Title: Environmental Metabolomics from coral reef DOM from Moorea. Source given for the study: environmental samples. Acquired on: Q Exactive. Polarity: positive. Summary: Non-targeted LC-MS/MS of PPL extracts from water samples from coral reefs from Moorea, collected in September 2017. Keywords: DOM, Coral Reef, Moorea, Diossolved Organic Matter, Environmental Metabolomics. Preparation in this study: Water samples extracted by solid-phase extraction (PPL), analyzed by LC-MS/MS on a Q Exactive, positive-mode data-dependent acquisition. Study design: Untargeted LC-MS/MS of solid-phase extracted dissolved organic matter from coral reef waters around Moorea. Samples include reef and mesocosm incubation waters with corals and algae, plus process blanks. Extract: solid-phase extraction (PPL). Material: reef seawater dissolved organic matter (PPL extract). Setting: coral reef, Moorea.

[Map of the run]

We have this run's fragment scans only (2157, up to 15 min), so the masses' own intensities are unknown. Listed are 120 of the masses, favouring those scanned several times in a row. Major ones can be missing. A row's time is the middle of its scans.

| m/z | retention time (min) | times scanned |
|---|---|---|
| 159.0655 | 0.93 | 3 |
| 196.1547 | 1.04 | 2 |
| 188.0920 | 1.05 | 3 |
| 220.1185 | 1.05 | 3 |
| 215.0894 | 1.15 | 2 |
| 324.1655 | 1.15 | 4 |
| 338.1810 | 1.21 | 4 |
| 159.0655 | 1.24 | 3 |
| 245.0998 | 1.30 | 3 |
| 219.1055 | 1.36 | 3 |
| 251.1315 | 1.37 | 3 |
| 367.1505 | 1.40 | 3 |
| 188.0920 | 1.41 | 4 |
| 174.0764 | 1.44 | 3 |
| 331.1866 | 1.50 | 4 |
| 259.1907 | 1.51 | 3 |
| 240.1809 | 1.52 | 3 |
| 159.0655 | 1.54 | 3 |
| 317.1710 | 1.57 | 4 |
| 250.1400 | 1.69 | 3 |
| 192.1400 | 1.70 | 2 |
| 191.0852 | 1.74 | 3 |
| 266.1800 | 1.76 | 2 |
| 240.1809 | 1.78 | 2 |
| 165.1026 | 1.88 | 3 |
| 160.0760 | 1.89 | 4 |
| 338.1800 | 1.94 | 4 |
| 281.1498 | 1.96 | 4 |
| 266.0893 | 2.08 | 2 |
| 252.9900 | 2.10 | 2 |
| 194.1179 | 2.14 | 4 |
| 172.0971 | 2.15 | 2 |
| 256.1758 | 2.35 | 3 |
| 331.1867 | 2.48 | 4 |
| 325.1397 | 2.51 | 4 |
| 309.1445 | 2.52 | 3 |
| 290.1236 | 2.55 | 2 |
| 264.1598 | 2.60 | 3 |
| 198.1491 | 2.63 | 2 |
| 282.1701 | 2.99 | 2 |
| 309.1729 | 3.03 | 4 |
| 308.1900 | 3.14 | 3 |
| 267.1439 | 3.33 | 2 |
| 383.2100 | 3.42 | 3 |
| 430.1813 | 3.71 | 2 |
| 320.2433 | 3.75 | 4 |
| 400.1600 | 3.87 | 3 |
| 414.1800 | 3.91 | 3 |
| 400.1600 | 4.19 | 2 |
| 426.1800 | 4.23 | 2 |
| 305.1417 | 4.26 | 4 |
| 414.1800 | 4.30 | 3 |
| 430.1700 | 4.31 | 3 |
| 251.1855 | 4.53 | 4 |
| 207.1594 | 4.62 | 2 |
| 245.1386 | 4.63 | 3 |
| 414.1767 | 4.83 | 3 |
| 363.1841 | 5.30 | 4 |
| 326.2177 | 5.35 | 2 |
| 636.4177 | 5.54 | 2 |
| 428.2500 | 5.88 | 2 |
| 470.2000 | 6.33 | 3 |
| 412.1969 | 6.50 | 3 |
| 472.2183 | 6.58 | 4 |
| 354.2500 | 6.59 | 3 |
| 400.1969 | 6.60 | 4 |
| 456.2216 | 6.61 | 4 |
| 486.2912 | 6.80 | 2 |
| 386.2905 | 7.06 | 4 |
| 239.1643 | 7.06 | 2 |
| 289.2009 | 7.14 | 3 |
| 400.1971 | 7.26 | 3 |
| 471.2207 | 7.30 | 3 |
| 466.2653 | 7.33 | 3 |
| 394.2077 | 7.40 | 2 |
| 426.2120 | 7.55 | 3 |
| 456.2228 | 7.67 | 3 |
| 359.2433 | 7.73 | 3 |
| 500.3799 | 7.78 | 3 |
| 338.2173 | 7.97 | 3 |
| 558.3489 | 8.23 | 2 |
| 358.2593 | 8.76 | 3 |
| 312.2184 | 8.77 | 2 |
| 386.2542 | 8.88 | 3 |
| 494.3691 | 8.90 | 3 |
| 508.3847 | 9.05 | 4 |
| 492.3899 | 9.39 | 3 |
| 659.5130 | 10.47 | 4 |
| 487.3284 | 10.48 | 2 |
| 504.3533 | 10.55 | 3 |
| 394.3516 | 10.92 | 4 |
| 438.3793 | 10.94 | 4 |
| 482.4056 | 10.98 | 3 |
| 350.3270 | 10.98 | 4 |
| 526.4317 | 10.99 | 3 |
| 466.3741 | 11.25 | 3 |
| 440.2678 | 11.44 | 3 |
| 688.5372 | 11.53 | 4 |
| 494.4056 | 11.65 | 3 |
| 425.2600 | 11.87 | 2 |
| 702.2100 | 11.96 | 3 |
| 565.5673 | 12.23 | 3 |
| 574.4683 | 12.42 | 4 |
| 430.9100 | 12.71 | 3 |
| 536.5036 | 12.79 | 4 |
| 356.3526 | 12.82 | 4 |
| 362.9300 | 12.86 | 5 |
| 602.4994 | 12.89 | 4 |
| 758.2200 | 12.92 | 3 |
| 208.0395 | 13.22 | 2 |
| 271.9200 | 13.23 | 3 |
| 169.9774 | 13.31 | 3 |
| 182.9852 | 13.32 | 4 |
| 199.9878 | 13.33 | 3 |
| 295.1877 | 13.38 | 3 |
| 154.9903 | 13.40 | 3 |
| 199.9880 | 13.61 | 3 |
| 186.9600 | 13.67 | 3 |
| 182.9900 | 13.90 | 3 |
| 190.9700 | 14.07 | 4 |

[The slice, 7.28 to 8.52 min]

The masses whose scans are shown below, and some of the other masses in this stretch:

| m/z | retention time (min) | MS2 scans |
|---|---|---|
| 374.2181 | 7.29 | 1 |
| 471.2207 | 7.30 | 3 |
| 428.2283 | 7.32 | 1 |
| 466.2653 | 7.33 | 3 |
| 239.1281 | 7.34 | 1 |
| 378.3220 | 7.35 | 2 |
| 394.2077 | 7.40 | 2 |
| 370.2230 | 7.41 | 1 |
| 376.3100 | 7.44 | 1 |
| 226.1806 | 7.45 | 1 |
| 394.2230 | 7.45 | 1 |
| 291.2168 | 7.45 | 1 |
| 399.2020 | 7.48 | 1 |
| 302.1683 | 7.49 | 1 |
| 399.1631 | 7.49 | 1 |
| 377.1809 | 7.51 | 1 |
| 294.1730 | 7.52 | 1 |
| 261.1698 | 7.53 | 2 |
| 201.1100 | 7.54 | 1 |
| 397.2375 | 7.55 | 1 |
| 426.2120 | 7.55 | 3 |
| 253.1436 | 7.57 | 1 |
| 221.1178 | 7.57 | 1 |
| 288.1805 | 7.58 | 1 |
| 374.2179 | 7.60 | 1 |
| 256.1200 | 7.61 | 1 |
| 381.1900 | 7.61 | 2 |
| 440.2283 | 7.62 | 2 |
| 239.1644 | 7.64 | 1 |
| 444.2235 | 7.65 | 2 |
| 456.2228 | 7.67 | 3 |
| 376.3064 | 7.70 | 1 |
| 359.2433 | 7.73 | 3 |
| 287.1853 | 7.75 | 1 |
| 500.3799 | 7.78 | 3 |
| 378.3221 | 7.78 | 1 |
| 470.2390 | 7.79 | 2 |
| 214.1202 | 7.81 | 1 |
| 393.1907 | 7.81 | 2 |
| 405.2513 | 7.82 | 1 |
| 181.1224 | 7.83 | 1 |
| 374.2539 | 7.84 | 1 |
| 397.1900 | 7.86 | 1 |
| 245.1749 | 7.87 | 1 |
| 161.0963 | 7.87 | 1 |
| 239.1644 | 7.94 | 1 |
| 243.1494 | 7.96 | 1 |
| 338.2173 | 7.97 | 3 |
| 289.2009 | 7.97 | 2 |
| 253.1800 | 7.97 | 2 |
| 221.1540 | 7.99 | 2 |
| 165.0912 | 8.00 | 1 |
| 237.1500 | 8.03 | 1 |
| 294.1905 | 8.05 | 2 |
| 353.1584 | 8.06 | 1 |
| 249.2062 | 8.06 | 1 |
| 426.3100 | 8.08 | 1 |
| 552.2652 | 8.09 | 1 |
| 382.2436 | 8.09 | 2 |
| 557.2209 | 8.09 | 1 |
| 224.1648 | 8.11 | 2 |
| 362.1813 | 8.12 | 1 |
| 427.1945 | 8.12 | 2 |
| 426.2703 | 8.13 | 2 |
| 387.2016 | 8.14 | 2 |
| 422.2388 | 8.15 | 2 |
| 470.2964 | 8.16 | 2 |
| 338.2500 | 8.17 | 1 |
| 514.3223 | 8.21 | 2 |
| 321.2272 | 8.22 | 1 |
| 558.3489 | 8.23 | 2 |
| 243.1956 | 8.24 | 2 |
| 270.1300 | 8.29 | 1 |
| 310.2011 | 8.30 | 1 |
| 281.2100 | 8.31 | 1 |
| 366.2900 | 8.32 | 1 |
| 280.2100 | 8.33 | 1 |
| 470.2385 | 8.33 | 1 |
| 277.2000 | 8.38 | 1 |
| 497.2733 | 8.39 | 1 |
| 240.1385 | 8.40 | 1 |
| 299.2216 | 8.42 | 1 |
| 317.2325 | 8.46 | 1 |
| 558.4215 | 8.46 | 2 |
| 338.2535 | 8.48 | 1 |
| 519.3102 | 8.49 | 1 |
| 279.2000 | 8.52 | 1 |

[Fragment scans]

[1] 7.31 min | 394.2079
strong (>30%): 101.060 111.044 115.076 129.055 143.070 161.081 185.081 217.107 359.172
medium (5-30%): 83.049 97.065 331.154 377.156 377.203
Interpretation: Likely formula C17H28O9 ([M+NH4]+, ion C17H32NO9+).
Peak assignments:
83.049 = C5H7O+
97.065 = C6H9O+
101.060 = C5H9O2+
111.044 = C6H7O2+
115.076 = C6H11O2+
129.055 = C6H9O3+
143.070 = C7H11O3+
161.081 = C7H13O4+
185.081 = C9H13O4+
217.107 = C10H17O5+ (C7H15NO4 lost)
359.172 = C17H27O8+ (H2O + NH3 lost)

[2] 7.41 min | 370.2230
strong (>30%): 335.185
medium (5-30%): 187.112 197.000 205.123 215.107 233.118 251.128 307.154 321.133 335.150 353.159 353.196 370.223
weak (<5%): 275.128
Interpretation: Likely formula C19H28O6 ([M+NH4]+, ion C19H32NO6+).
Peak assignments:
187.112 = C13H15O+
205.123 = C13H17O2+ (C6H15NO4 lost)
251.128 = C14H19O4+ (C5H13NO2 lost)
275.128 = C16H19O4+
307.154 = C17H23O5+
335.185 = C19H27O5+ (H2O + NH3 lost)
353.196 = C19H29O6+ (NH3 lost)
370.223 = C19H32NO6+ precursor

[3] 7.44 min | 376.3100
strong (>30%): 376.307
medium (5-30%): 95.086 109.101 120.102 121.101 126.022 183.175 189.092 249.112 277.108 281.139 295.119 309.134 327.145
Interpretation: Fragments with one fitting formula: 121.101 C9H13+, 120.102 C5H14NO2+, 109.101 C8H13+, 95.086 C7H11+.

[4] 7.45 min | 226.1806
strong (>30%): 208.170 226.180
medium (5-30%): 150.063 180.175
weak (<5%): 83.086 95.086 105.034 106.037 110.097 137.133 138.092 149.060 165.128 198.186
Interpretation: Likely formula C13H23NO2 ([M+H]+, ion C13H24NO2+).
Peak assignments:
83.086 = C6H11+ (C7H13NO2 lost)
105.034 = C7H5O+
110.097 = C7H12N+ (C6H12O2 lost)
138.092 = C8H12NO+ (C5H12O lost)
180.175 = C12H22N+ (CH2O2 lost)
198.186 = C12H24NO+ (CO lost)
208.170 = C13H22NO+ (H2O lost)
226.180 = C13H24NO2+ precursor

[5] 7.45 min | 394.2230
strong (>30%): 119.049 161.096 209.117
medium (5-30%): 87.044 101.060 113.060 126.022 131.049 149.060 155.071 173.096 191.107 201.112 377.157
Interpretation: Likely formula C21H28O6 ([M+NH4]+, ion C21H32NO6+).
Possible structures for C21H28O6 [M+NH4]+ (probability):
Bisphenol A bis(2,3-dihydroxypropyl) ether, CC(C)(c1ccc(OCC(O)CO)cc1)c1ccc(OCC(O)CO)cc1 0.32
CC(C)(c1ccccc1OCC(O)CO)c1ccccc1OCC(O)CO 0.04
none of these 0.64
Peak assignments:
87.044 = C4H7O2+
101.060 = C5H9O2+
113.060 = C6H9O2+
119.049 = C8H7O+
131.049 = C9H7O+
149.060 = C9H9O2+
155.071 = C8H11O3+
161.096 = C11H13O+
173.096 = C12H13O+
191.107 = C12H15O2+
201.112 = C10H17O4+ (C11H15NO2 lost)
209.117 = C12H17O3+ (C9H15NO3 lost)

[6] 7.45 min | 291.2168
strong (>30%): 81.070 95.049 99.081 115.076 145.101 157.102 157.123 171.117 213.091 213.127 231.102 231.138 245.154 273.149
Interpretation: Best ion formula, uncertain: C15H31O5+. A better scan would help confirm this.

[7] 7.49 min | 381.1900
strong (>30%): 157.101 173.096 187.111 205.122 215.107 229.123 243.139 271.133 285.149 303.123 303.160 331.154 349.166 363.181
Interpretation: Likely formula C20H28O7 ([M+H]+, ion C20H29O7+).
Peak assignments:
157.101 = C12H13+
173.096 = C12H13O+
187.111 = C13H15O+ (C7H14O6 lost)
205.122 = C13H17O2+ (C7H12O5 lost)
215.107 = C14H15O2+ (C6H14O5 lost)
229.123 = C15H17O2+ (C5H12O5 lost)
243.139 = C16H19O2+ (C4H10O5 lost)
271.133 = C17H19O3+
285.149 = C18H21O3+
303.123 = C17H19O5+
303.160 = C18H23O4+ (C2H6O3 lost)
331.154 = C19H23O5+
349.166 = C19H25O6+ (CH4O lost)
363.181 = C20H27O6+ (H2O lost)

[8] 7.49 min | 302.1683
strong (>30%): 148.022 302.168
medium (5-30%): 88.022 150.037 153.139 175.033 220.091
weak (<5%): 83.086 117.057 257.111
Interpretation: Ranked ion formulas (unconfirmed): C17H24N3S+ 0.82. If right, neutral C17H23N3S, [M+H]+. Under C17H24N3S+: assigned product ions: 220.091 C11H14N3S+, 175.033 C9H7N2S+, 153.139 C9H17N2+, 150.037 C8H8NS+, 148.022 C8H6NS+, 88.022 C3H6NS+.

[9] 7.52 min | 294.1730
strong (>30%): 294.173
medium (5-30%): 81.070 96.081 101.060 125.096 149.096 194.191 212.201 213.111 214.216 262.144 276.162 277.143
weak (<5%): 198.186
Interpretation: Best ion formula, uncertain: C13H28NO4S+.
Peak assignments:
81.070 = C6H9+
96.081 = C6H10N+
101.060 = C5H9O2+ (C8H19NO2S lost)
125.096 = C8H13O+
149.096 = C10H13O+
194.191 = C13H24N+
198.186 = C12H24NO+ (CH4O3S lost)
212.201 = C13H26NO+ (H2O3S lost)
214.216 = C13H28NO+ (SO3 lost)
276.162 = C13H26NO3S+ (H2O lost)
294.173 = C13H28NO4S+ precursor

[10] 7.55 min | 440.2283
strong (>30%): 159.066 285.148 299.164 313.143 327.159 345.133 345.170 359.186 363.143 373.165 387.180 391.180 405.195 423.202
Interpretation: Likely formula C22H30O8 ([M+NH4]+, ion C22H34NO8+).
Peak assignments:
159.066 = C7H11O4+
299.164 = C19H23O3+
313.143 = C19H21O4+
327.159 = C20H23O4+
345.133 = C19H21O6+
345.170 = C20H25O5+
359.186 = C21H27O5+
363.143 = C19H23O7+
373.165 = C21H25O6+
387.180 = C22H27O6+ (2 H2O + NH3 lost)
423.202 = C22H31O8+ (NH3 lost)

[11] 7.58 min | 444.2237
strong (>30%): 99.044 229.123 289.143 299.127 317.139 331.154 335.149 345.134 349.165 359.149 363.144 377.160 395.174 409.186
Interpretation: Likely formula C21H30O9 ([M+NH4]+, ion C21H34NO9+).
Peak assignments:
99.044 = C5H7O2+
229.123 = C15H17O2+
299.127 = C18H19O4+
317.139 = C18H21O5+
331.154 = C19H23O5+
335.149 = C18H23O6+
345.134 = C19H21O6+
349.165 = C19H25O6+
359.149 = C20H23O6+
363.144 = C19H23O7+
377.160 = C20H25O7+
409.186 = C21H29O8+ (H2O + NH3 lost)

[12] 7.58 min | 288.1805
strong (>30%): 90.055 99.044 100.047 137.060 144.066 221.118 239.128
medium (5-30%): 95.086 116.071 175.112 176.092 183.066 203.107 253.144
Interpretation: Likely formula C14H25NO5 ([M+H]+, ion C14H26NO5+).
Peak assignments:
90.055 = C3H8NO2+ (C11H18O3 lost)
95.086 = C7H11+ (C7H15NO5 lost)
99.044 = C5H7O2+ (C9H19NO3 lost)
116.071 = C5H10NO2+ (C9H16O3 lost)
137.060 = C8H9O2+
144.066 = C6H10NO3+ (C8H16O2 lost)
175.112 = C12H15O+
176.092 = C7H14NO4+ (C7H12O lost)
203.107 = C13H15O2+
221.118 = C13H17O3+
239.128 = C13H19O4+
253.144 = C14H21O4+ (H2O + NH3 lost)

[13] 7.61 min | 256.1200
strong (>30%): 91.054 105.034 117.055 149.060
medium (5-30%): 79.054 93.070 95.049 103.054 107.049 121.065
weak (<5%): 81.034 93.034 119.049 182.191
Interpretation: Fragments with one fitting formula: 121.065 C8H9O+, 117.055 C5H9O3+, 107.049 C7H7O+, 103.054 C8H7+, 95.049 C6H7O+, 93.070 C7H9+, 91.054 C7H7+, 79.054 C6H7+. Commonly read as 91.054 (benzyl or tropylium), though other structures fit.

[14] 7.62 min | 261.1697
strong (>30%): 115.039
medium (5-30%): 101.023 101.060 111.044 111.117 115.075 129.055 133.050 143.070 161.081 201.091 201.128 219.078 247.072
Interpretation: Likely formula C13H24O5 ([M+H]+, ion C13H25O5+). A better scan would help confirm this.
Peak assignments:
101.023 = C4H5O3+ (C9H20O2 lost)
101.060 = C5H9O2+ (C8H16O3 lost)
111.044 = C6H7O2+
111.117 = C8H15+ (C5H10O5 lost)
115.039 = C5H7O3+ (C8H18O2 lost)
115.075 = C6H11O2+ (C7H14O3 lost)
129.055 = C6H9O3+ (C7H16O2 lost)
133.050 = C5H9O4+ (C8H16O lost)
143.070 = C7H11O3+ (C6H14O2 lost)
161.081 = C7H13O4+ (C6H12O lost)

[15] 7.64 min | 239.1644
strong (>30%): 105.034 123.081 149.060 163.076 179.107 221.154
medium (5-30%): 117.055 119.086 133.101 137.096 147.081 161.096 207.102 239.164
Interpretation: Likely formula C14H22O3 ([M+H]+, ion C14H23O3+).
Peak assignments:
105.034 = C7H5O+
117.055 = C5H9O3+ (C9H14 lost)
119.086 = C9H11+ (C5H12O3 lost)
123.081 = C8H11O+ (C6H12O2 lost)
133.101 = C10H13+ (C4H10O3 lost)
137.096 = C9H13O+ (C5H10O2 lost)
161.096 = C11H13O+
179.107 = C11H15O2+ (C3H8O lost)
221.154 = C14H21O2+ (H2O lost)
239.164 = C14H23O3+ precursor

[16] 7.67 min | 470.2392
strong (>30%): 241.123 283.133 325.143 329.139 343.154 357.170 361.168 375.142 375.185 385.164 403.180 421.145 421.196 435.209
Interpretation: Likely formula C23H32O9 ([M+NH4]+, ion C23H36NO9+).

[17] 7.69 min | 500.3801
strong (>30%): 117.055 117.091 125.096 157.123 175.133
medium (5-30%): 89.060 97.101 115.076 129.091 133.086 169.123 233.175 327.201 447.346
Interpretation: [M+NH4]+ of C24H50O9; best candidate, uncertain: PPG (8), CC(O)COC(C)COC(C)COC(C)COC(C)COC(C)COC(C)COC(C)CO.
Possible structures for C24H50O9 [M+NH4]+ (probability):
PPG (8), CC(O)COC(C)COC(C)COC(C)COC(C)COC(C)COC(C)COC(C)CO 0.54
none of these 0.46
Peak assignments:
89.060 = C4H9O2+
97.101 = C7H13+
115.076 = C6H11O2+
117.055 = C5H9O3+
117.091 = C6H13O2+
125.096 = C8H13O+
129.091 = C7H13O2+
133.086 = C6H13O3+
157.123 = C9H17O2+
169.123 = C10H17O2+
175.133 = C9H19O3+
233.175 = C12H25O4+
327.201 = C14H31O8+ (C10H23NO lost)

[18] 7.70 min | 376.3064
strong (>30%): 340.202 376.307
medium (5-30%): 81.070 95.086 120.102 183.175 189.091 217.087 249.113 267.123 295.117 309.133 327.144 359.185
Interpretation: The ion is C20H42NO5+. A better scan would help confirm this.

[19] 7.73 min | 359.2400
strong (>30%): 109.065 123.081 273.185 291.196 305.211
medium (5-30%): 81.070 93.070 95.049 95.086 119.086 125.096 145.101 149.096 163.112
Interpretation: Fragments with one fitting formula: 163.112 C11H15O+, 149.096 C10H13O+, 145.101 C11H13+, 125.096 C8H13O+, 123.081 C8H11O+, 119.086 C9H11+, 109.065 C7H9O+, 95.086 C7H11+, 95.049 C6H7O+, 93.070 C7H9+, 81.070 C6H9+.

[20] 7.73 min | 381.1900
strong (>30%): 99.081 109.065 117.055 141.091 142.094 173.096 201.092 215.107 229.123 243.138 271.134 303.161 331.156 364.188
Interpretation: Likely formula C20H28O7 ([M+H]+, ion C20H29O7+). A better scan would help confirm this.
Peak assignments:
99.081 = C6H11O+
109.065 = C7H9O+
117.055 = C5H9O3+
141.091 = C8H13O2+
173.096 = C12H13O+
201.092 = C13H13O2+ (C7H16O5 lost)
215.107 = C14H15O2+ (C6H14O5 lost)
229.123 = C15H17O2+ (C5H12O5 lost)
243.138 = C16H19O2+ (C4H10O5 lost)
271.134 = C17H19O3+
364.188 = C20H28O6+•

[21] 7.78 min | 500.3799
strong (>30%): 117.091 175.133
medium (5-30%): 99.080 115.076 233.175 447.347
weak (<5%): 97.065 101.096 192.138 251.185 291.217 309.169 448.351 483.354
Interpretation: Likely PPG (8), CC(O)COC(C)COC(C)COC(C)COC(C)COC(C)COC(C)COC(C)CO (C24H50O9, [M+NH4]+).
Possible structures for C24H50O9 [M+NH4]+ (probability):
PPG (8), CC(O)COC(C)COC(C)COC(C)COC(C)COC(C)COC(C)COC(C)CO 0.77
OCCCOCCCOCCCOCCCOCCCOCCCOCCCOCCCO 0.05
CC(O)COC(C)COC(C)COC(C)COCC(C)OCC(C)OCC(C)OCC(C)O 0.04
none of these 0.14
Peak assignments:
99.080 = C6H11O+
101.096 = C6H13O+
115.076 = C6H11O2+
117.091 = C6H13O2+
175.133 = C9H19O3+
233.175 = C12H25O4+
483.354 = C24H51O9+ (NH3 lost)

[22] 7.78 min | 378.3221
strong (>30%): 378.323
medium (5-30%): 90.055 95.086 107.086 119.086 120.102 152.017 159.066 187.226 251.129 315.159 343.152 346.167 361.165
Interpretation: Best ion formula, uncertain: C20H44NO5+.
Peak assignments:
90.055 = C3H8NO2+
95.086 = C7H11+
107.086 = C8H11+
119.086 = C9H11+
120.102 = C5H14NO2+
159.066 = C7H11O4+
378.323 = C20H44NO5+ precursor

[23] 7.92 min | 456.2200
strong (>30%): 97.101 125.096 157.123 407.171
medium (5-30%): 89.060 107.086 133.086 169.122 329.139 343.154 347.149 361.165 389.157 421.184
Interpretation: Precursor loses H2O + NH3 to 421.184. Fragments with one fitting formula: 169.122 C10H17O2+, 157.123 C9H17O2+, 133.086 C6H13O3+, 125.096 C8H13O+, 107.086 C8H11+, 97.101 C7H13+, 89.060 C4H9O2+. Commonly read as 133.086 (polyethylene glycol unit), 89.060 (polyethylene glycol unit), though other structures fit.

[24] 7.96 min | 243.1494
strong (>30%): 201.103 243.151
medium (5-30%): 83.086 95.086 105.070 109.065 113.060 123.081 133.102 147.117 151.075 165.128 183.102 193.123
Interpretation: Precursor loses C3H6 to 201.103. Fragments with one fitting formula: 147.117 C11H15+, 133.102 C10H13+, 123.081 C8H11O+, 109.065 C7H9O+, 105.070 C8H9+, 95.086 C7H11+, 83.086 C6H11+.

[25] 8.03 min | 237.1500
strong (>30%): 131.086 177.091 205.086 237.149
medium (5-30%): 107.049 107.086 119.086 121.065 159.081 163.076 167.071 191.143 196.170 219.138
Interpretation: The ion is C14H21O3+.
Peak assignments:
107.049 = C7H7O+ (C7H14O2 lost)
107.086 = C8H11+ (C6H10O3 lost)
119.086 = C9H11+ (C5H10O3 lost)
121.065 = C8H9O+ (C6H12O2 lost)
131.086 = C10H11+ (C4H10O3 lost)
159.081 = C11H11O+
163.076 = C10H11O2+ (C4H10O lost)
167.071 = C9H11O3+ (C5H10 lost)
177.091 = C11H13O2+ (C3H8O lost)
191.143 = C13H19O+ (CH2O2 lost)
219.138 = C14H19O2+ (H2O lost)
237.149 = C14H21O3+ precursor

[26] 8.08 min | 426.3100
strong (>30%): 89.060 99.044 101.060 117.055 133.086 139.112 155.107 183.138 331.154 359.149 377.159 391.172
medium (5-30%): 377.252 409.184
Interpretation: Fragments with one fitting formula: 155.107 C9H15O2+, 139.112 C9H15O+, 133.086 C6H13O3+, 117.055 C5H9O3+, 101.060 C5H9O2+, 99.044 C5H7O2+, 89.060 C4H9O2+. Commonly read as 133.086 (polyethylene glycol unit), 89.060 (polyethylene glycol unit), though other structures fit.

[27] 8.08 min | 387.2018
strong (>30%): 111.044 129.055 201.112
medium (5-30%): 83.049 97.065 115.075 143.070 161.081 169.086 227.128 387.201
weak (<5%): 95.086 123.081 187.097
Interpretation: Best ion formula, uncertain: C19H31O8+.
Peak assignments:
83.049 = C5H7O+
97.065 = C6H9O+
111.044 = C6H7O2+
115.075 = C6H11O2+
129.055 = C6H9O3+
143.070 = C7H11O3+
161.081 = C7H13O4+
169.086 = C9H13O3+
201.112 = C10H17O4+ (C9H14O4 lost)
227.128 = C12H19O4+ (C7H12O4 lost)
387.201 = C19H31O8+ precursor

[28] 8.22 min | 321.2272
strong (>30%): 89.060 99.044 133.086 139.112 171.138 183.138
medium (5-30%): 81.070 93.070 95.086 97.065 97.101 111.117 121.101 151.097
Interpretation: Likely formula C16H32O6 ([M+H]+, ion C16H33O6+).
Peak assignments:
81.070 = C6H9+
89.060 = C4H9O2+
93.070 = C7H9+
95.086 = C7H11+
97.065 = C6H9O+
97.101 = C7H13+
99.044 = C5H7O2+
111.117 = C8H15+
121.101 = C9H13+
133.086 = C6H13O3+ (C10H20O3 lost)
139.112 = C9H15O+
151.097 = C6H15O4+ (C10H18O2 lost)
171.138 = C10H19O2+ (C6H14O4 lost)

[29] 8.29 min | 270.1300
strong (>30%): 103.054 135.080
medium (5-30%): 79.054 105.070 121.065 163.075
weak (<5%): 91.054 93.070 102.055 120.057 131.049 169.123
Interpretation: Fragments with one fitting formula: 105.070 C8H9+, 103.054 C8H7+, 79.054 C6H7+.

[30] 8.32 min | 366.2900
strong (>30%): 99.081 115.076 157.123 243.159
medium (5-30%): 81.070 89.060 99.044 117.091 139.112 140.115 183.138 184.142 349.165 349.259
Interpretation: Fragments with one fitting formula: 157.123 C9H17O2+, 139.112 C9H15O+, 117.091 C6H13O2+, 115.076 C6H11O2+, 99.081 C6H11O+, 99.044 C5H7O2+, 89.060 C4H9O2+, 81.070 C6H9+. Commonly read as 89.060 (polyethylene glycol unit), though other structures fit.

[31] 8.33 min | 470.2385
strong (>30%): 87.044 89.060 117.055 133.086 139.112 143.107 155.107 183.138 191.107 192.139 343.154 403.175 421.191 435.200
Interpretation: Best ion formula, uncertain: C23H36NO9+.
Peak assignments:
87.044 = C4H7O2+
89.060 = C4H9O2+
117.055 = C5H9O3+
133.086 = C6H13O3+
139.112 = C9H15O+
143.107 = C8H15O2+
155.107 = C9H15O2+
183.138 = C11H19O2+
191.107 = C12H15O2+
192.139 = C12H18NO+
343.154 = C20H23O5+
403.175 = C22H27O7+

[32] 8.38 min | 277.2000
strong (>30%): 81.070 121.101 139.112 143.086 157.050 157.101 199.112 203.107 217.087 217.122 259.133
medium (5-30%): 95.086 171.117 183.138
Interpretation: Best ion formula, uncertain: C14H29O5+. This ion alone may not settle the call.
Peak assignments:
81.070 = C6H9+
95.086 = C7H11+
121.101 = C9H13+
139.112 = C9H15O+
143.086 = C11H11+
183.138 = C11H19O2+

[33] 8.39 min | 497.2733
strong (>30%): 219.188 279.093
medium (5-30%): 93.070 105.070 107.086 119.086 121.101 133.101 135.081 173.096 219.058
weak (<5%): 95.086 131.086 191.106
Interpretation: Fragments with one fitting formula: 135.081 C9H11O+, 133.101 C10H13+, 121.101 C9H13+, 119.086 C9H11+, 107.086 C8H11+, 105.070 C8H9+, 93.070 C7H9+.

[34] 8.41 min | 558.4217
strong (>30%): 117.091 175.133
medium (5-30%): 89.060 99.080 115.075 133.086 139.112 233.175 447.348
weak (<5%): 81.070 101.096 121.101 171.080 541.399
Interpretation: [M+NH4]+ of C27H56O10; best candidate, uncertain: PPG (9), CC(O)COC(C)COC(C)COC(C)COC(C)COC(C)COC(C)COC(C)COC(C)CO.
Possible structures for C27H56O10 [M+NH4]+ (probability):
PPG (9), CC(O)COC(C)COC(C)COC(C)COC(C)COC(C)COC(C)COC(C)COC(C)CO 0.65
none of these 0.35
Peak assignments:
89.060 = C4H9O2+
99.080 = C6H11O+
101.096 = C6H13O+
115.075 = C6H11O2+
117.091 = C6H13O2+
133.086 = C6H13O3+
139.112 = C9H15O+
175.133 = C9H19O3+
233.175 = C12H25O4+

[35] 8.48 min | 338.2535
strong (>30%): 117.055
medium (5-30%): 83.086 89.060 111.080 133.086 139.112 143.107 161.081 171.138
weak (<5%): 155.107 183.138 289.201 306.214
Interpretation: Likely formula C16H32O6 ([M+NH4]+, ion C16H36NO6+).
Peak assignments:
83.086 = C6H11+
89.060 = C4H9O2+
111.080 = C7H11O+
117.055 = C5H9O3+
133.086 = C6H13O3+
139.112 = C9H15O+
143.107 = C8H15O2+
161.081 = C7H13O4+
171.138 = C10H19O2+

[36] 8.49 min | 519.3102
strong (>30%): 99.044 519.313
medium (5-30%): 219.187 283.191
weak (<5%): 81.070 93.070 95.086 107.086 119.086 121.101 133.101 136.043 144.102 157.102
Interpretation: Fragments with one fitting formula: 144.102 C7H14NO2+, 99.044 C5H7O2+, 95.086 C7H11+, 81.070 C6H9+.

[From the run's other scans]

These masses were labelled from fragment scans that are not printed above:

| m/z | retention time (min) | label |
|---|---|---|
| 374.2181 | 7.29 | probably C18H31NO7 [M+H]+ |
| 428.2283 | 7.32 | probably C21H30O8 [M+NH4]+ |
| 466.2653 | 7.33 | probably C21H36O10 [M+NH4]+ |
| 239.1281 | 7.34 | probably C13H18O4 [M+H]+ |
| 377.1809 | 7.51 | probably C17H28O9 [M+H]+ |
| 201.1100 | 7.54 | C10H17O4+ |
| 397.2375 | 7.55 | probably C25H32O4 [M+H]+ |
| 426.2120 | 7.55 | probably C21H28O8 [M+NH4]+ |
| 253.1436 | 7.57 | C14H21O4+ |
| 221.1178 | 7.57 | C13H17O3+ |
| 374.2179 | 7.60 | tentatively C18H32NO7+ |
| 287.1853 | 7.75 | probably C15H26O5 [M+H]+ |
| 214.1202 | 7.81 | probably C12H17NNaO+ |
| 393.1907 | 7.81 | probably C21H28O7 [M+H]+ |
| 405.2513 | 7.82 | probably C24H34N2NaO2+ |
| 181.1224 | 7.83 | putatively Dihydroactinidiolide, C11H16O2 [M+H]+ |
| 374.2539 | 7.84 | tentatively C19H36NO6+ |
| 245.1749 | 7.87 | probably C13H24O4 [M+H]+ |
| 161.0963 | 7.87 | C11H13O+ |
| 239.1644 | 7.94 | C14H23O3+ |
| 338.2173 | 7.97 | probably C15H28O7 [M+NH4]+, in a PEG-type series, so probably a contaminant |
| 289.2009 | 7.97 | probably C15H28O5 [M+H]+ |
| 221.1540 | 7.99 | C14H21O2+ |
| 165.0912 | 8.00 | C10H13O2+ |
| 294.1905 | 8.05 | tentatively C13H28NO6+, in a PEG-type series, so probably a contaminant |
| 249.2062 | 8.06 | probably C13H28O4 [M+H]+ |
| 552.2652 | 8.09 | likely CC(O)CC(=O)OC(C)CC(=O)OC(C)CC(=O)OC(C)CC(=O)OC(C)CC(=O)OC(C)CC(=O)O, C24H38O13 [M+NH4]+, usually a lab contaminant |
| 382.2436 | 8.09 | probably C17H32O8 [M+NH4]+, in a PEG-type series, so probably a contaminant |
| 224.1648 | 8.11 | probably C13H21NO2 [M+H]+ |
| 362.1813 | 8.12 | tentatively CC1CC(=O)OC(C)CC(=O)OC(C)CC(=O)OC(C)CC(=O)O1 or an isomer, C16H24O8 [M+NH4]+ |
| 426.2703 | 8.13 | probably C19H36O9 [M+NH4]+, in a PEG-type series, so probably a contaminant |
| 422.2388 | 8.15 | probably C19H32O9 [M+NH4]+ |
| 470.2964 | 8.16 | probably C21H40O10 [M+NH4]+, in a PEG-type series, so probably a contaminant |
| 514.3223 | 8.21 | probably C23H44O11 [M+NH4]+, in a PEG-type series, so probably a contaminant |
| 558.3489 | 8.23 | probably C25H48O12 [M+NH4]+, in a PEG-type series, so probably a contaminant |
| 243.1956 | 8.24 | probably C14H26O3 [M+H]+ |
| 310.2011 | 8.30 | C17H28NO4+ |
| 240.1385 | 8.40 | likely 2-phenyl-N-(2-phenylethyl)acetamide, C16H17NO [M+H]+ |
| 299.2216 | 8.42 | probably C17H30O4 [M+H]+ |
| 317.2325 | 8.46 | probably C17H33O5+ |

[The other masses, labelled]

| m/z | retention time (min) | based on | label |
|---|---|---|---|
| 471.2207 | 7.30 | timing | probably [M+Na]+ of the molecule that gives 466.2653 (C21H36O10) |
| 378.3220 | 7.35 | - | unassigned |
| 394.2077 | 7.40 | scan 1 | probably C17H28O9 [M+NH4]+ |
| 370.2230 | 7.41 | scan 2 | probably C19H28O6 [M+NH4]+ |
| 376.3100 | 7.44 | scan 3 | unassigned |
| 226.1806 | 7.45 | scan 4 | probably C13H23NO2 [M+H]+ |
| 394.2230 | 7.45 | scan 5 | probably C21H28O6 [M+NH4]+ |
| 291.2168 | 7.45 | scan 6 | tentatively C15H31O5+ |
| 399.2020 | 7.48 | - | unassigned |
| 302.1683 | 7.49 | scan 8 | unassigned |
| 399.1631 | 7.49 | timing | probably [M+Na]+ of the molecule that gives 377.1809 (C17H28O9) |
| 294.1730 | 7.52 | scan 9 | tentatively C13H28NO4S+ |
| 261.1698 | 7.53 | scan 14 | probably C13H24O5 [M+H]+ |
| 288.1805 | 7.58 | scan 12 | probably C14H25NO5 [M+H]+ |
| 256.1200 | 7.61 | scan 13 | unassigned |
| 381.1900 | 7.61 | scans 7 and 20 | probably C20H28O7 [M+H]+ |
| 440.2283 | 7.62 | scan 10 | probably C22H30O8 [M+NH4]+ |
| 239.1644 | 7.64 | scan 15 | probably C14H22O3 [M+H]+ |
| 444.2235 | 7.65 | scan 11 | probably C21H30O9 [M+NH4]+ |
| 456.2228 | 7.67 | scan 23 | unassigned |
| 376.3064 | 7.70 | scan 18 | probably C20H42NO5+ |
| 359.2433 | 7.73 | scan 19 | unassigned |
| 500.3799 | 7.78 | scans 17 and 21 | likely PPG (8), C24H50O9 [M+NH4]+, usually a lab contaminant |
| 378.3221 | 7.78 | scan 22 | tentatively C20H44NO5+ |
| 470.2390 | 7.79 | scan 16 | probably C23H32O9 [M+NH4]+ |
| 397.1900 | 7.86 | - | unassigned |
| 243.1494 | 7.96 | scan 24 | unassigned |
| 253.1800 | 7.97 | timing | probably [M+H-2H2O]+ of the molecule that gives 289.2009 (C15H28O5) |
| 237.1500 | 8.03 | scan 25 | C14H21O3+ |
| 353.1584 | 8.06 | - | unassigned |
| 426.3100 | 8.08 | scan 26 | unassigned |
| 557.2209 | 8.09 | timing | probably [M+Na]+ of the molecule that gives 552.2652 (C24H38O13), usually a lab contaminant |
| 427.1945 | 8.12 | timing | probably [M+Na]+ of the molecule that gives 422.2388 (C19H32O9) |
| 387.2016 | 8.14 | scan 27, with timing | probably [M+H-H2O]+ of the molecule that gives 422.2388 (C19H32O9) |
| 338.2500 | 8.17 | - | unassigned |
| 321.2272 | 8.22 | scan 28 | probably C16H32O6 [M+H]+ |
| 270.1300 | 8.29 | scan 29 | unassigned |
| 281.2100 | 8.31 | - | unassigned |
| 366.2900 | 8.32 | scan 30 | unassigned |
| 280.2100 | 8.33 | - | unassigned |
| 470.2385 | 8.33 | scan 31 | tentatively C23H36NO9+ |
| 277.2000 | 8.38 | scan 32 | tentatively C14H29O5+ |
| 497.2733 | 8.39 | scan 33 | unassigned |
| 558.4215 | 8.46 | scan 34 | tentatively PPG (9), C27H56O10 [M+NH4]+, usually a lab contaminant |
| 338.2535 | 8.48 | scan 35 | probably C16H32O6 [M+NH4]+, in a PEG-type series, so probably a contaminant |
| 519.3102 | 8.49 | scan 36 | unassigned |
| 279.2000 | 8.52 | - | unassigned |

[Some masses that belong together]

- At 7.33 min, 2 masses probably come from one molecule, C21H36O10: 466.2653 [M+NH4]+ and 471.2207 [M+Na]+.
- At 7.51 min, 2 masses probably come from one molecule, C17H28O9: 377.1809 [M+H]+ and 399.1631 [M+Na]+.
- At 7.97 min, 2 masses probably come from one molecule, C15H28O5: 289.2009 [M+H]+ and 253.1800 [M+H-2H2O]+.
- At 8.09 min, 2 masses probably come from one molecule, likely CC(O)CC(=O)OC(C)CC(=O)OC(C)CC(=O)OC(C)CC(=O)OC(C)CC(=O)OC(C)CC(=O)O (C24H38O13), usually a lab contaminant: 552.2652 [M+NH4]+ and 557.2209 [M+Na]+.
- At 8.15 min, 3 masses probably come from one molecule, C19H32O9: 422.2388 [M+NH4]+, 427.1945 [M+Na]+ and 387.2016 [M+H-H2O]+.